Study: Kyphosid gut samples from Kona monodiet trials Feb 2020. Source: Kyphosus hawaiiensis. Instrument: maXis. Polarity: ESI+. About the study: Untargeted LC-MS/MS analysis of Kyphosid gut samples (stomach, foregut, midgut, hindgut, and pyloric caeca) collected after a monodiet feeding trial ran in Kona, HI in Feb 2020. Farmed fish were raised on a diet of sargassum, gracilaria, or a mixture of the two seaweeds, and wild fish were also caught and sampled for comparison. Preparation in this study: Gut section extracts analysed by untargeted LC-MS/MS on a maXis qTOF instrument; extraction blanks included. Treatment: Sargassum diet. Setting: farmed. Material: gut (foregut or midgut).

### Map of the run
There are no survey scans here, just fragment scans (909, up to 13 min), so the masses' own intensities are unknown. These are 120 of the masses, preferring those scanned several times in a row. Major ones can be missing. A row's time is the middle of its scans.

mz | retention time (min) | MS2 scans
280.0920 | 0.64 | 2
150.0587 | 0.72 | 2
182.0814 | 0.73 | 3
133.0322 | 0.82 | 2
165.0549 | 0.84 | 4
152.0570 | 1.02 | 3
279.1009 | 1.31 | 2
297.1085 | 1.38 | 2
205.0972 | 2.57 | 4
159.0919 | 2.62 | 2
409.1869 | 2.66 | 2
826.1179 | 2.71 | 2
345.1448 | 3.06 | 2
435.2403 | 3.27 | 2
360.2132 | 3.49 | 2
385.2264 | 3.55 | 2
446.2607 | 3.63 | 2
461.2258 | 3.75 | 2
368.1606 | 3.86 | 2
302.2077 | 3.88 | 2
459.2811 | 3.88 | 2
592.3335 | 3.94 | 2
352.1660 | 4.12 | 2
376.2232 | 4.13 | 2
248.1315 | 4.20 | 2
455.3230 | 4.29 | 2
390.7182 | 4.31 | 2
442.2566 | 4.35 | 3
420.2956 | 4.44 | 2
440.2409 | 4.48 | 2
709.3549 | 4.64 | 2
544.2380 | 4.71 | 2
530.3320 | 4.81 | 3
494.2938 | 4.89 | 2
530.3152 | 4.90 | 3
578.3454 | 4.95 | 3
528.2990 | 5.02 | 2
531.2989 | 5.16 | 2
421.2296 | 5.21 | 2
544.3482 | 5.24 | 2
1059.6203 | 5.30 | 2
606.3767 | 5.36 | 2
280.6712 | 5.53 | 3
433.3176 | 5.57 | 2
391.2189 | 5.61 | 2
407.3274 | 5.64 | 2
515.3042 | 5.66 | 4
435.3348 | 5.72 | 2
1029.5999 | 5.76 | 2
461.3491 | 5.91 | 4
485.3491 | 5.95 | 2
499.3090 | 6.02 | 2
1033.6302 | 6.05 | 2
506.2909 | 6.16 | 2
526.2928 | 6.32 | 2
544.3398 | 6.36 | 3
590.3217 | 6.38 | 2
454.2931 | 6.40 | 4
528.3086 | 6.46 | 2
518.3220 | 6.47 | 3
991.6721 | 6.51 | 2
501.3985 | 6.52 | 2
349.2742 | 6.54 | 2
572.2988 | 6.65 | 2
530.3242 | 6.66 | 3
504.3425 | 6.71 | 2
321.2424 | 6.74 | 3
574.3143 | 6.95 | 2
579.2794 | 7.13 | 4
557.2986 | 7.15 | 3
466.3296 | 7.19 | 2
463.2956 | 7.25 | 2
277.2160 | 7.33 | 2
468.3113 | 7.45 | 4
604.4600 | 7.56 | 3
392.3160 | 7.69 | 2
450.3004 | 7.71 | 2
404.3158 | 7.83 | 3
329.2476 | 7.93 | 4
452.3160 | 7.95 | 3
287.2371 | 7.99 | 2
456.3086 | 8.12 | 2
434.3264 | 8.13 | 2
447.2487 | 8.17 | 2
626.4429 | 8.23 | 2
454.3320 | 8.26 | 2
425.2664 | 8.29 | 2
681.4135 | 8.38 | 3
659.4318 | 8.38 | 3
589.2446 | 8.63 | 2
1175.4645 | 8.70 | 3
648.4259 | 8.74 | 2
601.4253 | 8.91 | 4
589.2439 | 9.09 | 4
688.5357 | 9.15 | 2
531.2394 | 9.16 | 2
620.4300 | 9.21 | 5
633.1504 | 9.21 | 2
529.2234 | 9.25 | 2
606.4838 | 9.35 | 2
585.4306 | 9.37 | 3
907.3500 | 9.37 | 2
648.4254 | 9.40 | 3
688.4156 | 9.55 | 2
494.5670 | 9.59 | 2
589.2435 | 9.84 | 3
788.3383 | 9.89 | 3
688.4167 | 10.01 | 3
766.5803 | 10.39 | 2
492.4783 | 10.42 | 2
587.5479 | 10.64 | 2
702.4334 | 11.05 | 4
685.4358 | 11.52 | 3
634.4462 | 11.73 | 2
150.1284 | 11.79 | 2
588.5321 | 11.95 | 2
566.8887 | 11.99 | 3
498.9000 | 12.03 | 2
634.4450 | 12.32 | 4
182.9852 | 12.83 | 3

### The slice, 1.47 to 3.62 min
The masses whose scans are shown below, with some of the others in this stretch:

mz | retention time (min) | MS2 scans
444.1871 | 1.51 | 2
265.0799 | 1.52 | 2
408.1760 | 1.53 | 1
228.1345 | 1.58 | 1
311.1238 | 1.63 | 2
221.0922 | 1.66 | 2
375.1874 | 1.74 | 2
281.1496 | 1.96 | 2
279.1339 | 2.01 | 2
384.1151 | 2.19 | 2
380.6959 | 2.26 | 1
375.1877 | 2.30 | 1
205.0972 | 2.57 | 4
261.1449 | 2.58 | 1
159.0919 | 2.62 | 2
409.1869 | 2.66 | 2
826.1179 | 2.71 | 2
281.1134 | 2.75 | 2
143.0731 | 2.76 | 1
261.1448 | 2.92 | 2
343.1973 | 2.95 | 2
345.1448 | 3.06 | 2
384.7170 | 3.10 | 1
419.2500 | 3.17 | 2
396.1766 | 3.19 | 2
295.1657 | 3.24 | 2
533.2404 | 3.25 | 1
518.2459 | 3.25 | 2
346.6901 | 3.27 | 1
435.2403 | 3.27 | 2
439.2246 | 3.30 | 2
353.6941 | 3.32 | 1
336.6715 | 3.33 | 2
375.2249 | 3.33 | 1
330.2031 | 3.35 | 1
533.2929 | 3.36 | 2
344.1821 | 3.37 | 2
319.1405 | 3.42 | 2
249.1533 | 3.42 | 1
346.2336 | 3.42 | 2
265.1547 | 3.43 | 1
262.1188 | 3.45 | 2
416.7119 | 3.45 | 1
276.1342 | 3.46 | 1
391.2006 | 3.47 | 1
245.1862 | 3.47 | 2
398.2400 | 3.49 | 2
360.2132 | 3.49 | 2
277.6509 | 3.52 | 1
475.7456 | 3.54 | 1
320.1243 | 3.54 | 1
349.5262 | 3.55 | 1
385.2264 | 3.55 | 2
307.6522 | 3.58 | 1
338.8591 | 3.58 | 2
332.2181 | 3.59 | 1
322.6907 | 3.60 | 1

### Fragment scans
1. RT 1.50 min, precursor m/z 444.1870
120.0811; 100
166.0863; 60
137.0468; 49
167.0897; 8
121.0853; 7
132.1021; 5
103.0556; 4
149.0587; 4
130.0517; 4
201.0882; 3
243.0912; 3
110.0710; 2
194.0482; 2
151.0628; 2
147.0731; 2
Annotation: Neutral losses: C12H20O10 to 120.0811. Small ions: 132.1021 C6H14NO2+, 120.0811 C8H10N+. No confident formula. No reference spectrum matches.

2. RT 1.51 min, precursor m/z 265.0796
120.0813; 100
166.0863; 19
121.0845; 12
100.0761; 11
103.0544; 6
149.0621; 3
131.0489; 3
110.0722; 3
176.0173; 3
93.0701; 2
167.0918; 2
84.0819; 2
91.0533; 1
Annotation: Small ions: 100.0761 C5H10NO+. Ranked ion formulas (unconfirmed): C16H13N2S+ 0.17. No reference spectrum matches.

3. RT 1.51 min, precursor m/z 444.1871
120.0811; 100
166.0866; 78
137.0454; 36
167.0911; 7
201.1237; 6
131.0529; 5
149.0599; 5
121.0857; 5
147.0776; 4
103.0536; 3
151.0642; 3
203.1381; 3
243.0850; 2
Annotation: Neutral losses: C12H20O10 to 120.0811. Small ions: 120.0811 C8H10N+. No confident formula. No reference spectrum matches.

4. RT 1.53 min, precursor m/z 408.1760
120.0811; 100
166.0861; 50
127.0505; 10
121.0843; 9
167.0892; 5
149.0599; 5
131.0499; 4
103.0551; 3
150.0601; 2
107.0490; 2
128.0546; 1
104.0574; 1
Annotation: C19H26N3O7+; most likely C19H25N3O7 as [M+H]+. No structure assigned.
Assigned peaks:
120.0811: C8H10N+
127.0505: C5H7N2O2+
131.0499: C9H7O+
149.0599: C9H9O2+
166.0861: C9H12NO2+

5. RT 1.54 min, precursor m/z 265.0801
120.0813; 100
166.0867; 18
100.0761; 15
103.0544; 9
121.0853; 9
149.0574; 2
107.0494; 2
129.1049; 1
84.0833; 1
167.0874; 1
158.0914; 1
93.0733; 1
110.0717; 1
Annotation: Small ions: 103.0544 C8H7+, 100.0761 C5H10NO+. No confident formula. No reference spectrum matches.

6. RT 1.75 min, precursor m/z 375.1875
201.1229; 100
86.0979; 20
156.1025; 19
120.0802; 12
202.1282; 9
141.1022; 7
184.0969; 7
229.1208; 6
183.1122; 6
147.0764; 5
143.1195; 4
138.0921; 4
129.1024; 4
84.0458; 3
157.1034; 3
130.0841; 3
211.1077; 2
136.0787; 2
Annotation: Tentative composition C15H27N4O7+. This spectrum alone may not be enough to confirm it.

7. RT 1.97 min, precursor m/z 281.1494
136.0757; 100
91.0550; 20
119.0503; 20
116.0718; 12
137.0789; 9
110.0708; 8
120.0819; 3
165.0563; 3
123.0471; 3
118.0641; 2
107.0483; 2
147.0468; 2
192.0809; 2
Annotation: Small ions: 136.0757 C8H10NO+. Ranked ion formulas (unconfirmed): C14H21N2O4+ 0.17. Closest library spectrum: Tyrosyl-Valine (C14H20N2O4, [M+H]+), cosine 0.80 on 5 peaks; too weak to name it.

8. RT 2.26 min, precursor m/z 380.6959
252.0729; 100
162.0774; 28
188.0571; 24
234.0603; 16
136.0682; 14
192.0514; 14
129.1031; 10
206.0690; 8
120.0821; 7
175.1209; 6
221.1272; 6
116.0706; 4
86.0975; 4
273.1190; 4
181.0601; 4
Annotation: Small ions: 162.0774 C7H8N5+, 129.1031 C6H13N2O+. No confident formula. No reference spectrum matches.

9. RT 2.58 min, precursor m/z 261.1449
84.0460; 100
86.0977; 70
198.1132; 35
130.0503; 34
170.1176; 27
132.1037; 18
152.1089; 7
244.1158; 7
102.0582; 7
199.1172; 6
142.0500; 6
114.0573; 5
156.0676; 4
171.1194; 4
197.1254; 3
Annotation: Tentative composition C11H21N2O5+. This spectrum alone may not be enough to confirm it.
Assigned peaks:
86.0977: C5H12N+
130.0503: C5H8NO3+
142.0500: C6H8NO3+
170.1176: C9H16NO2+ (C2H5NO3 lost)
198.1132: C10H16NO3+ (CH5NO2 lost)

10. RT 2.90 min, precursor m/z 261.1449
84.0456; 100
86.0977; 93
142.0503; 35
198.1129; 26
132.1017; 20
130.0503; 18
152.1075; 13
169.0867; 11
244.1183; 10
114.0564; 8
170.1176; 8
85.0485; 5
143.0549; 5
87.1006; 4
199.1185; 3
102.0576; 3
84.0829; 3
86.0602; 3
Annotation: Tentative composition C11H21N2O5+. This spectrum alone may not be enough to confirm it.
Assigned peaks:
84.0456: C4H6NO+
130.0503: C5H8NO3+
132.1017: C6H14NO2+
142.0503: C6H8NO3+
152.1075: C9H14NO+
169.0867: C9H13O3+ (C2H8N2O2 lost)
170.1176: C9H16NO2+ (C2H5NO3 lost)
198.1129: C10H16NO3+ (CH5NO2 lost)
244.1183: C11H18NO5+ (NH3 lost)

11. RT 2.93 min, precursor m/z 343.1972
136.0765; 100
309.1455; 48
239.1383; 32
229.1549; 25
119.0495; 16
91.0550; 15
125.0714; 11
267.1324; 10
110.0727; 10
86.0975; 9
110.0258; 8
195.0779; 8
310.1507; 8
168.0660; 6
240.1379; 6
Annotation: Tentative composition C15H27N4O5+. This spectrum alone may not be enough to confirm it.
Assigned peaks:
86.0975: C5H12N+
91.0550: C7H7+
119.0495: C8H7O+
125.0714: C6H9N2O+
136.0765: C8H10NO+
168.0660: C8H10NO3+
195.0779: C9H11N2O3+
229.1549: C11H21N2O3+

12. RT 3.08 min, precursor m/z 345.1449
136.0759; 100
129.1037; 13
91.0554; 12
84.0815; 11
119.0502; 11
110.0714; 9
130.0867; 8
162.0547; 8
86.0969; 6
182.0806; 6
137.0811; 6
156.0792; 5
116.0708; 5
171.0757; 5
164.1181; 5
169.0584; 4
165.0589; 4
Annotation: [M+H]+ of C18H20N2O5; probably Tyr-Tyr, NC(Cc1ccc(O)cc1)C(=O)NC(Cc1ccc(O)cc1)C(=O)O or a near isomer.
Assigned peaks:
84.0815: C5H10N+
86.0969: C5H12N+
91.0554: C7H7+
116.0708: C5H10NO2+
119.0502: C8H7O+
130.0867: C6H12NO2+
136.0759: C8H10NO+
162.0547: C9H8NO2+

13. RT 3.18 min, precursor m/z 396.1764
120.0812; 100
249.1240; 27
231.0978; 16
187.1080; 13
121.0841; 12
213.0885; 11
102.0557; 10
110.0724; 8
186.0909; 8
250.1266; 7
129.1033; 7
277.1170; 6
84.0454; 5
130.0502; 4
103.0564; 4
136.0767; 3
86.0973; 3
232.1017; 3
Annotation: [M+H]+ of C18H25N3O7; a weak lead is Phe-Glu-Thr, CC(O)C(NC(=O)C(CCC(=O)O)NC(=O)C(N)Cc1ccccc1)C(=O)O or something close to it.
Candidates for C18H25N3O7 [M+H]+, with the chance of each:
Phe-Glu-Thr, CC(O)C(NC(=O)C(CCC(=O)O)NC(=O)C(N)Cc1ccccc1)C(=O)O: 40%
Glu-Phe-Thr, CC(O)C(NC(=O)C(Cc1ccccc1)NC(=O)C(N)CCC(=O)O)C(=O)O: 20%
other: 40%
Assigned peaks:
84.0454: C4H6NO+
102.0557: C4H8NO2+
110.0724: C5H8N3+
120.0812: C8H10N+
129.1033: C6H13N2O+
186.0909: C12H12NO+
187.1080: C8H15N2O3+
213.0885: C9H13N2O4+
231.0978: C9H15N2O5+
249.1240: C13H17N2O3+

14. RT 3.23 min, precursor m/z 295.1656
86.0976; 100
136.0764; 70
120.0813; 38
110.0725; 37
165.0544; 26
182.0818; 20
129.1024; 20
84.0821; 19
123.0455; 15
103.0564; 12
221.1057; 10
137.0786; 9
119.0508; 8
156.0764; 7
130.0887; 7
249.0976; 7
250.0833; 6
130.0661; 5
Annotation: [M+H]+ of C15H22N2O4; a weak lead is H-Leu-Tyr-OH, CC(C)CC(N)C(=O)NC(Cc1ccc(O)cc1)C(=O)O or something close to it.
Assigned peaks:
86.0976: C5H12N+
120.0813: C8H10N+
129.1024: C6H13N2O+
130.0661: C9H8N+
136.0764: C8H10NO+
165.0544: C9H9O3+
182.0818: C9H12NO3+

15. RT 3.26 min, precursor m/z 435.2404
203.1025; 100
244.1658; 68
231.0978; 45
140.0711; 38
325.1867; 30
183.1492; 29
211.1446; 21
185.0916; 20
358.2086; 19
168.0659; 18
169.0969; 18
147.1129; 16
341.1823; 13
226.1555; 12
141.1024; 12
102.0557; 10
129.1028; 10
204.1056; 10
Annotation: Likely magnesium adduct ion: MgC15H38N3O8Na+.

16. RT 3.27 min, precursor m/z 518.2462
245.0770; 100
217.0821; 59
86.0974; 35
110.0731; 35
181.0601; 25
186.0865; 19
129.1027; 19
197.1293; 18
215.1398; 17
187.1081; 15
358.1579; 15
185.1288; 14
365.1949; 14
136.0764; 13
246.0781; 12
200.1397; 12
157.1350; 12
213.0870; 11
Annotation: C21H36N5O10+; most likely C21H35N5O10 as [M+H]+. No structure assigned.
Candidates for C21H35N5O10 [M+H]+, with the chance of each:
CC(C)CC(NC(=O)C(CCC(=O)O)NC(=O)C(N)CC(=O)O)C(=O)NC(C)C(=O)NC(C)C(=O)O (in silico): 7%
CCC(C)C(NC(=O)C(CCC(=O)O)NC(=O)C(N)CC(=O)O)C(=O)NC(C)C(=O)NC(C)C(=O)O (in silico): 3%
other: 90%
Assigned peaks:
86.0974: C5H12N+
129.1027: C6H13N2O+
136.0764: C8H10NO+
157.1350: C8H17N2O+
181.0601: C6H7N5O2+•
185.1288: C9H17N2O2+
187.1081: C8H15N2O3+
197.1293: C10H17N2O2+
200.1397: C9H18N3O2+
213.0870: C9H13N2O4+
215.1398: C10H19N2O3+
217.0821: C8H13N2O5+
245.0770: C9H13N2O6+
358.1579: C10H24N5O9+
365.1949: C18H27N3O5+•

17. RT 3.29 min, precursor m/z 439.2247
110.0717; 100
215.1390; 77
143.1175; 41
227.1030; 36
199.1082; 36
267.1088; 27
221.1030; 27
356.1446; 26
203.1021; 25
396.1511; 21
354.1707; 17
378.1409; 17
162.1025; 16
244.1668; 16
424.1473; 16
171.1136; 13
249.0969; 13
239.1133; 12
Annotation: Small ions: 171.1136 C8H15N2O2+, 110.0717 C5H8N3+. No confident formula. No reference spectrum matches.

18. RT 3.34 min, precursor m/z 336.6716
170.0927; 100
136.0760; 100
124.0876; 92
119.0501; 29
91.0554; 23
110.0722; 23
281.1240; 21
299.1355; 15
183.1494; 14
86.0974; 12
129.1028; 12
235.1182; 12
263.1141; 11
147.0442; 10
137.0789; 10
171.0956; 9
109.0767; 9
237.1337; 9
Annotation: Small ions: 136.0760 C8H10NO+, 129.1028 C6H13N2O+, 124.0876 C6H10N3+, 109.0767 C6H9N2+. No confident formula. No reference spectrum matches.

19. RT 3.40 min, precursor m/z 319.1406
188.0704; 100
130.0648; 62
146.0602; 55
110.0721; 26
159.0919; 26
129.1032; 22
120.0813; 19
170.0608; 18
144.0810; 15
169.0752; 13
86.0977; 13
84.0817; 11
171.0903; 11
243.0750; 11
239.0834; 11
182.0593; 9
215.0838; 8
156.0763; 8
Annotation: [M+H]+ of C15H18N4O4; probably Asn-Trp, NC(=O)CC(N)C(=O)NC(Cc1c[nH]c2ccccc12)C(=O)O or a near isomer. Likely class: Carboxylic acids and derivatives.
Assigned peaks:
84.0817: C5H10N+
86.0977: C5H12N+
110.0721: C5H8N3+
120.0813: C8H10N+
129.1032: C6H13N2O+
130.0648: C9H8N+
144.0810: C10H10N+
146.0602: C9H8NO+
156.0763: C6H10N3O2+
159.0919: C10H11N2+
170.0608: C11H8NO+
188.0704: C11H10NO2+

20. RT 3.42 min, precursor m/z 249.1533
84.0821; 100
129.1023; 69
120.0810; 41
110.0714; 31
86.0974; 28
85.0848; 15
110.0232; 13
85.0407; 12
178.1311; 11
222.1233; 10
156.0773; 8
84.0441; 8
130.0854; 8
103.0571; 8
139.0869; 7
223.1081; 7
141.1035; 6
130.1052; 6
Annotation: No confident formula. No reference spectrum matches.

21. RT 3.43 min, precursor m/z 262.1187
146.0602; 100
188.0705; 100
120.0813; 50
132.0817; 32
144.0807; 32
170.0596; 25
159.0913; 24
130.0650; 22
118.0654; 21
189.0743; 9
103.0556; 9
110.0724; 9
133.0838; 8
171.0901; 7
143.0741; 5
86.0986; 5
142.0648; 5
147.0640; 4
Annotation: [M+H]+ of C13H15N3O3; probably Glycyl-tryptophan, NCC(=O)NC(Cc1c[nH]c2ccccc12)C(=O)O or a near isomer.
Assigned peaks:
110.0724: C5H8N3+
118.0654: C8H8N+
120.0813: C8H10N+
130.0650: C9H8N+
132.0817: C9H10N+
142.0648: C10H8N+
144.0807: C10H10N+
146.0602: C9H8NO+
159.0913: C10H11N2+
170.0596: C11H8NO+ (C2H8N2O2 lost)
188.0705: C11H10NO2+ (C2H6N2O lost)

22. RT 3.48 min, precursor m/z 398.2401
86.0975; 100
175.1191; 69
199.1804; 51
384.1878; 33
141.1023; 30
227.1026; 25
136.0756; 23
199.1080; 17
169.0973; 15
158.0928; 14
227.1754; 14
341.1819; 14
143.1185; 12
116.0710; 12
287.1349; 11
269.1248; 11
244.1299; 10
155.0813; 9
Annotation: Small ions: 169.0973 C8H13N2O2+, 158.0928 C6H12N3O2+, 143.1185 C7H15N2O+, 141.1023 C7H13N2O+, 136.0756 C8H10NO+, 116.0710 C5H10NO2+. No confident formula. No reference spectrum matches.

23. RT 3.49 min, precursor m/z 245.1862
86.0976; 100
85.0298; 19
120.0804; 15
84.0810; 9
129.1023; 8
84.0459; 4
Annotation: Small ions: 129.1023 C6H13N2O+, 84.0810 C5H10N+. No confident formula. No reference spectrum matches.

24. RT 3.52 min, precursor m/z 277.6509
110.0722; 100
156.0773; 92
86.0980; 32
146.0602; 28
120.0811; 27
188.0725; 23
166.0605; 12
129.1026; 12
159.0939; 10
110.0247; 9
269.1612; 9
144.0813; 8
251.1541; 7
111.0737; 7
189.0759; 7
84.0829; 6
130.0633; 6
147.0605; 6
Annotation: No confident formula. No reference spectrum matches.

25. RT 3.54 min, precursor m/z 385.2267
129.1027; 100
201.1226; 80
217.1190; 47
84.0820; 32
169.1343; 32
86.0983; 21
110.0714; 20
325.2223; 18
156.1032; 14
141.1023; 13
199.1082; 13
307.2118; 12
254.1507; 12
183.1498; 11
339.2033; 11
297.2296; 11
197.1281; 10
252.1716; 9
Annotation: Small ions: 169.1343 C9H17N2O+, 141.1023 C7H13N2O+, 129.1027 C6H13N2O+, 110.0714 C5H8N3+. No confident formula. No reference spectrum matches.

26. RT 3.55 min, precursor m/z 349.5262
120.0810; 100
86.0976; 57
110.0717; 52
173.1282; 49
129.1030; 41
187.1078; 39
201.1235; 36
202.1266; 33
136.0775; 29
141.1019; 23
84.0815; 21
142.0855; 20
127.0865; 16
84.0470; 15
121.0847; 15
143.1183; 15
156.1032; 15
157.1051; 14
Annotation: Small ions: 143.1183 C7H15N2O+, 129.1030 C6H13N2O+, 127.0865 C6H11N2O+, 120.0810 C8H10N+, 110.0717 C5H8N3+, 84.0815 C5H10N+. No confident formula. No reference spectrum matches.

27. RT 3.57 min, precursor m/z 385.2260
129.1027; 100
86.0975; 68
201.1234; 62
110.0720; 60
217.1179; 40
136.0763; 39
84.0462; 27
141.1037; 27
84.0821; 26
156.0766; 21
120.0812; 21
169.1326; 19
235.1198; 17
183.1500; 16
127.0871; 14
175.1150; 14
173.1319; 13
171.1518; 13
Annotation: Small ions: 136.0763 C8H10NO+, 129.1027 C6H13N2O+, 127.0871 C6H11N2O+, 120.0812 C8H10N+, 110.0720 C5H8N3+. No confident formula. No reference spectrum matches.

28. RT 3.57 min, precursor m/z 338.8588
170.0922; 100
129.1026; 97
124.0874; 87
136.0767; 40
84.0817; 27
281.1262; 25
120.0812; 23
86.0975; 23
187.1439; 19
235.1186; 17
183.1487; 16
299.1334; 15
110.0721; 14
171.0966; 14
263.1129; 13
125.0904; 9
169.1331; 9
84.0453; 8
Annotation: Small ions: 129.1026 C6H13N2O+, 124.0874 C6H10N3+, 120.0812 C8H10N+, 110.0721 C5H8N3+. No confident formula. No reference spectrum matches.

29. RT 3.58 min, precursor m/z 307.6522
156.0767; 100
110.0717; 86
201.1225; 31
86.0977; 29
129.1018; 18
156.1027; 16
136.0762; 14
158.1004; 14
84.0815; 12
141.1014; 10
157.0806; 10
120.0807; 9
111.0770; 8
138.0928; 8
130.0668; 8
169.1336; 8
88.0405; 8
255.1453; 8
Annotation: Small ions: 84.0815 C5H10N+. No confident formula. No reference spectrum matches.

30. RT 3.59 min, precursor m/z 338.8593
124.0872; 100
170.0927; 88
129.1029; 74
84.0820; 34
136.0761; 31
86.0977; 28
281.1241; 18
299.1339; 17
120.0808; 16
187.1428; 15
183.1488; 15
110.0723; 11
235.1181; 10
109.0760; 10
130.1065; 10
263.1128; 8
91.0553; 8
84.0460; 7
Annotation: Small ions: 136.0761 C8H10NO+, 129.1029 C6H13N2O+, 124.0872 C6H10N3+, 120.0808 C8H10N+, 109.0760 C6H9N2+. No confident formula. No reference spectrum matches.

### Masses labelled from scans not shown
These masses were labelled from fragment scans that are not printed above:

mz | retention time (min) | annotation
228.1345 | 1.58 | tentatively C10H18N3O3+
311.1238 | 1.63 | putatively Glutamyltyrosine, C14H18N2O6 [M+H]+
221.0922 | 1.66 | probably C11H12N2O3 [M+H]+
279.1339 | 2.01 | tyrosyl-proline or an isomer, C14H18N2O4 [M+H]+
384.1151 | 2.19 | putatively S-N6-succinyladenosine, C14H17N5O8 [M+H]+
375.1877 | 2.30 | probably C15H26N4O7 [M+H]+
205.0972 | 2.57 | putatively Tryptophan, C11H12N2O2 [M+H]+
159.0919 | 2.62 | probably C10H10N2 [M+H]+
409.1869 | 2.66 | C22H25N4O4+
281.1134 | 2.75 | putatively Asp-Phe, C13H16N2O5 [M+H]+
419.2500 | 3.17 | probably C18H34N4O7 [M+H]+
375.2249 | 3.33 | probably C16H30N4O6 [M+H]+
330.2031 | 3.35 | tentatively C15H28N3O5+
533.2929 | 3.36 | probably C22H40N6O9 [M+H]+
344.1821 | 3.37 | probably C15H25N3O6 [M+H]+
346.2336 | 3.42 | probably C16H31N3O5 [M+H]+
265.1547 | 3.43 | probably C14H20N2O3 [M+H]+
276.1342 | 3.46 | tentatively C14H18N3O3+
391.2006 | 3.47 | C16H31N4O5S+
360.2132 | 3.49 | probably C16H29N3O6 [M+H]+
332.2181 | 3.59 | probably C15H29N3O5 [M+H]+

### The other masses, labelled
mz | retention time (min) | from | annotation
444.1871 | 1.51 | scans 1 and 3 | unlabelled
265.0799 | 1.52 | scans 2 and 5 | unlabelled
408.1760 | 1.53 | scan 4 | probably C19H25N3O7 [M+H]+
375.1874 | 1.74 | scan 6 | tentatively C15H27N4O7+
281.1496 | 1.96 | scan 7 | unlabelled
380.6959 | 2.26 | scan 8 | unlabelled
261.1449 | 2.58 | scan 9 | tentatively C11H21N2O5+
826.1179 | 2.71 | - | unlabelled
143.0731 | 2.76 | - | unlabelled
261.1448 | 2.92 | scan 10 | tentatively C11H21N2O5+
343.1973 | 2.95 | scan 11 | tentatively C15H27N4O5+
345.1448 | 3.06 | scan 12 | likely Tyr-Tyr or an isomer, C18H20N2O5 [M+H]+
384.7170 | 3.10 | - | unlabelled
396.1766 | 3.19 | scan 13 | tentatively Phe-Glu-Thr or an isomer, C18H25N3O7 [M+H]+
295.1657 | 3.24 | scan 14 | tentatively H-Leu-Tyr-OH or an isomer, C15H22N2O4 [M+H]+
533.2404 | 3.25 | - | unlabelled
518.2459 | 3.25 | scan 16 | probably C21H35N5O10 [M+H]+
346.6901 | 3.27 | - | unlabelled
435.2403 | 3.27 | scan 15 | probably a magnesium adduct ion
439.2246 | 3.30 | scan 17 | unlabelled
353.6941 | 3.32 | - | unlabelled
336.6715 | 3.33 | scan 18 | unlabelled
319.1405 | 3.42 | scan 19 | likely Asn-Trp or an isomer, C15H18N4O4 [M+H]+
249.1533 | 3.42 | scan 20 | unlabelled
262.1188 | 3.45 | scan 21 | likely Glycyl-tryptophan or an isomer, C13H15N3O3 [M+H]+
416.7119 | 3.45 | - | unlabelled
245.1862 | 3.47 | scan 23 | unlabelled
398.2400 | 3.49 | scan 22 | unlabelled
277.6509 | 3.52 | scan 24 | unlabelled
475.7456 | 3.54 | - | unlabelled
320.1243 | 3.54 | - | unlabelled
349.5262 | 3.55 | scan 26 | unlabelled
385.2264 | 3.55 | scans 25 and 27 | unlabelled
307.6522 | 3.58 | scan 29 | unlabelled
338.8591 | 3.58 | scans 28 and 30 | unlabelled
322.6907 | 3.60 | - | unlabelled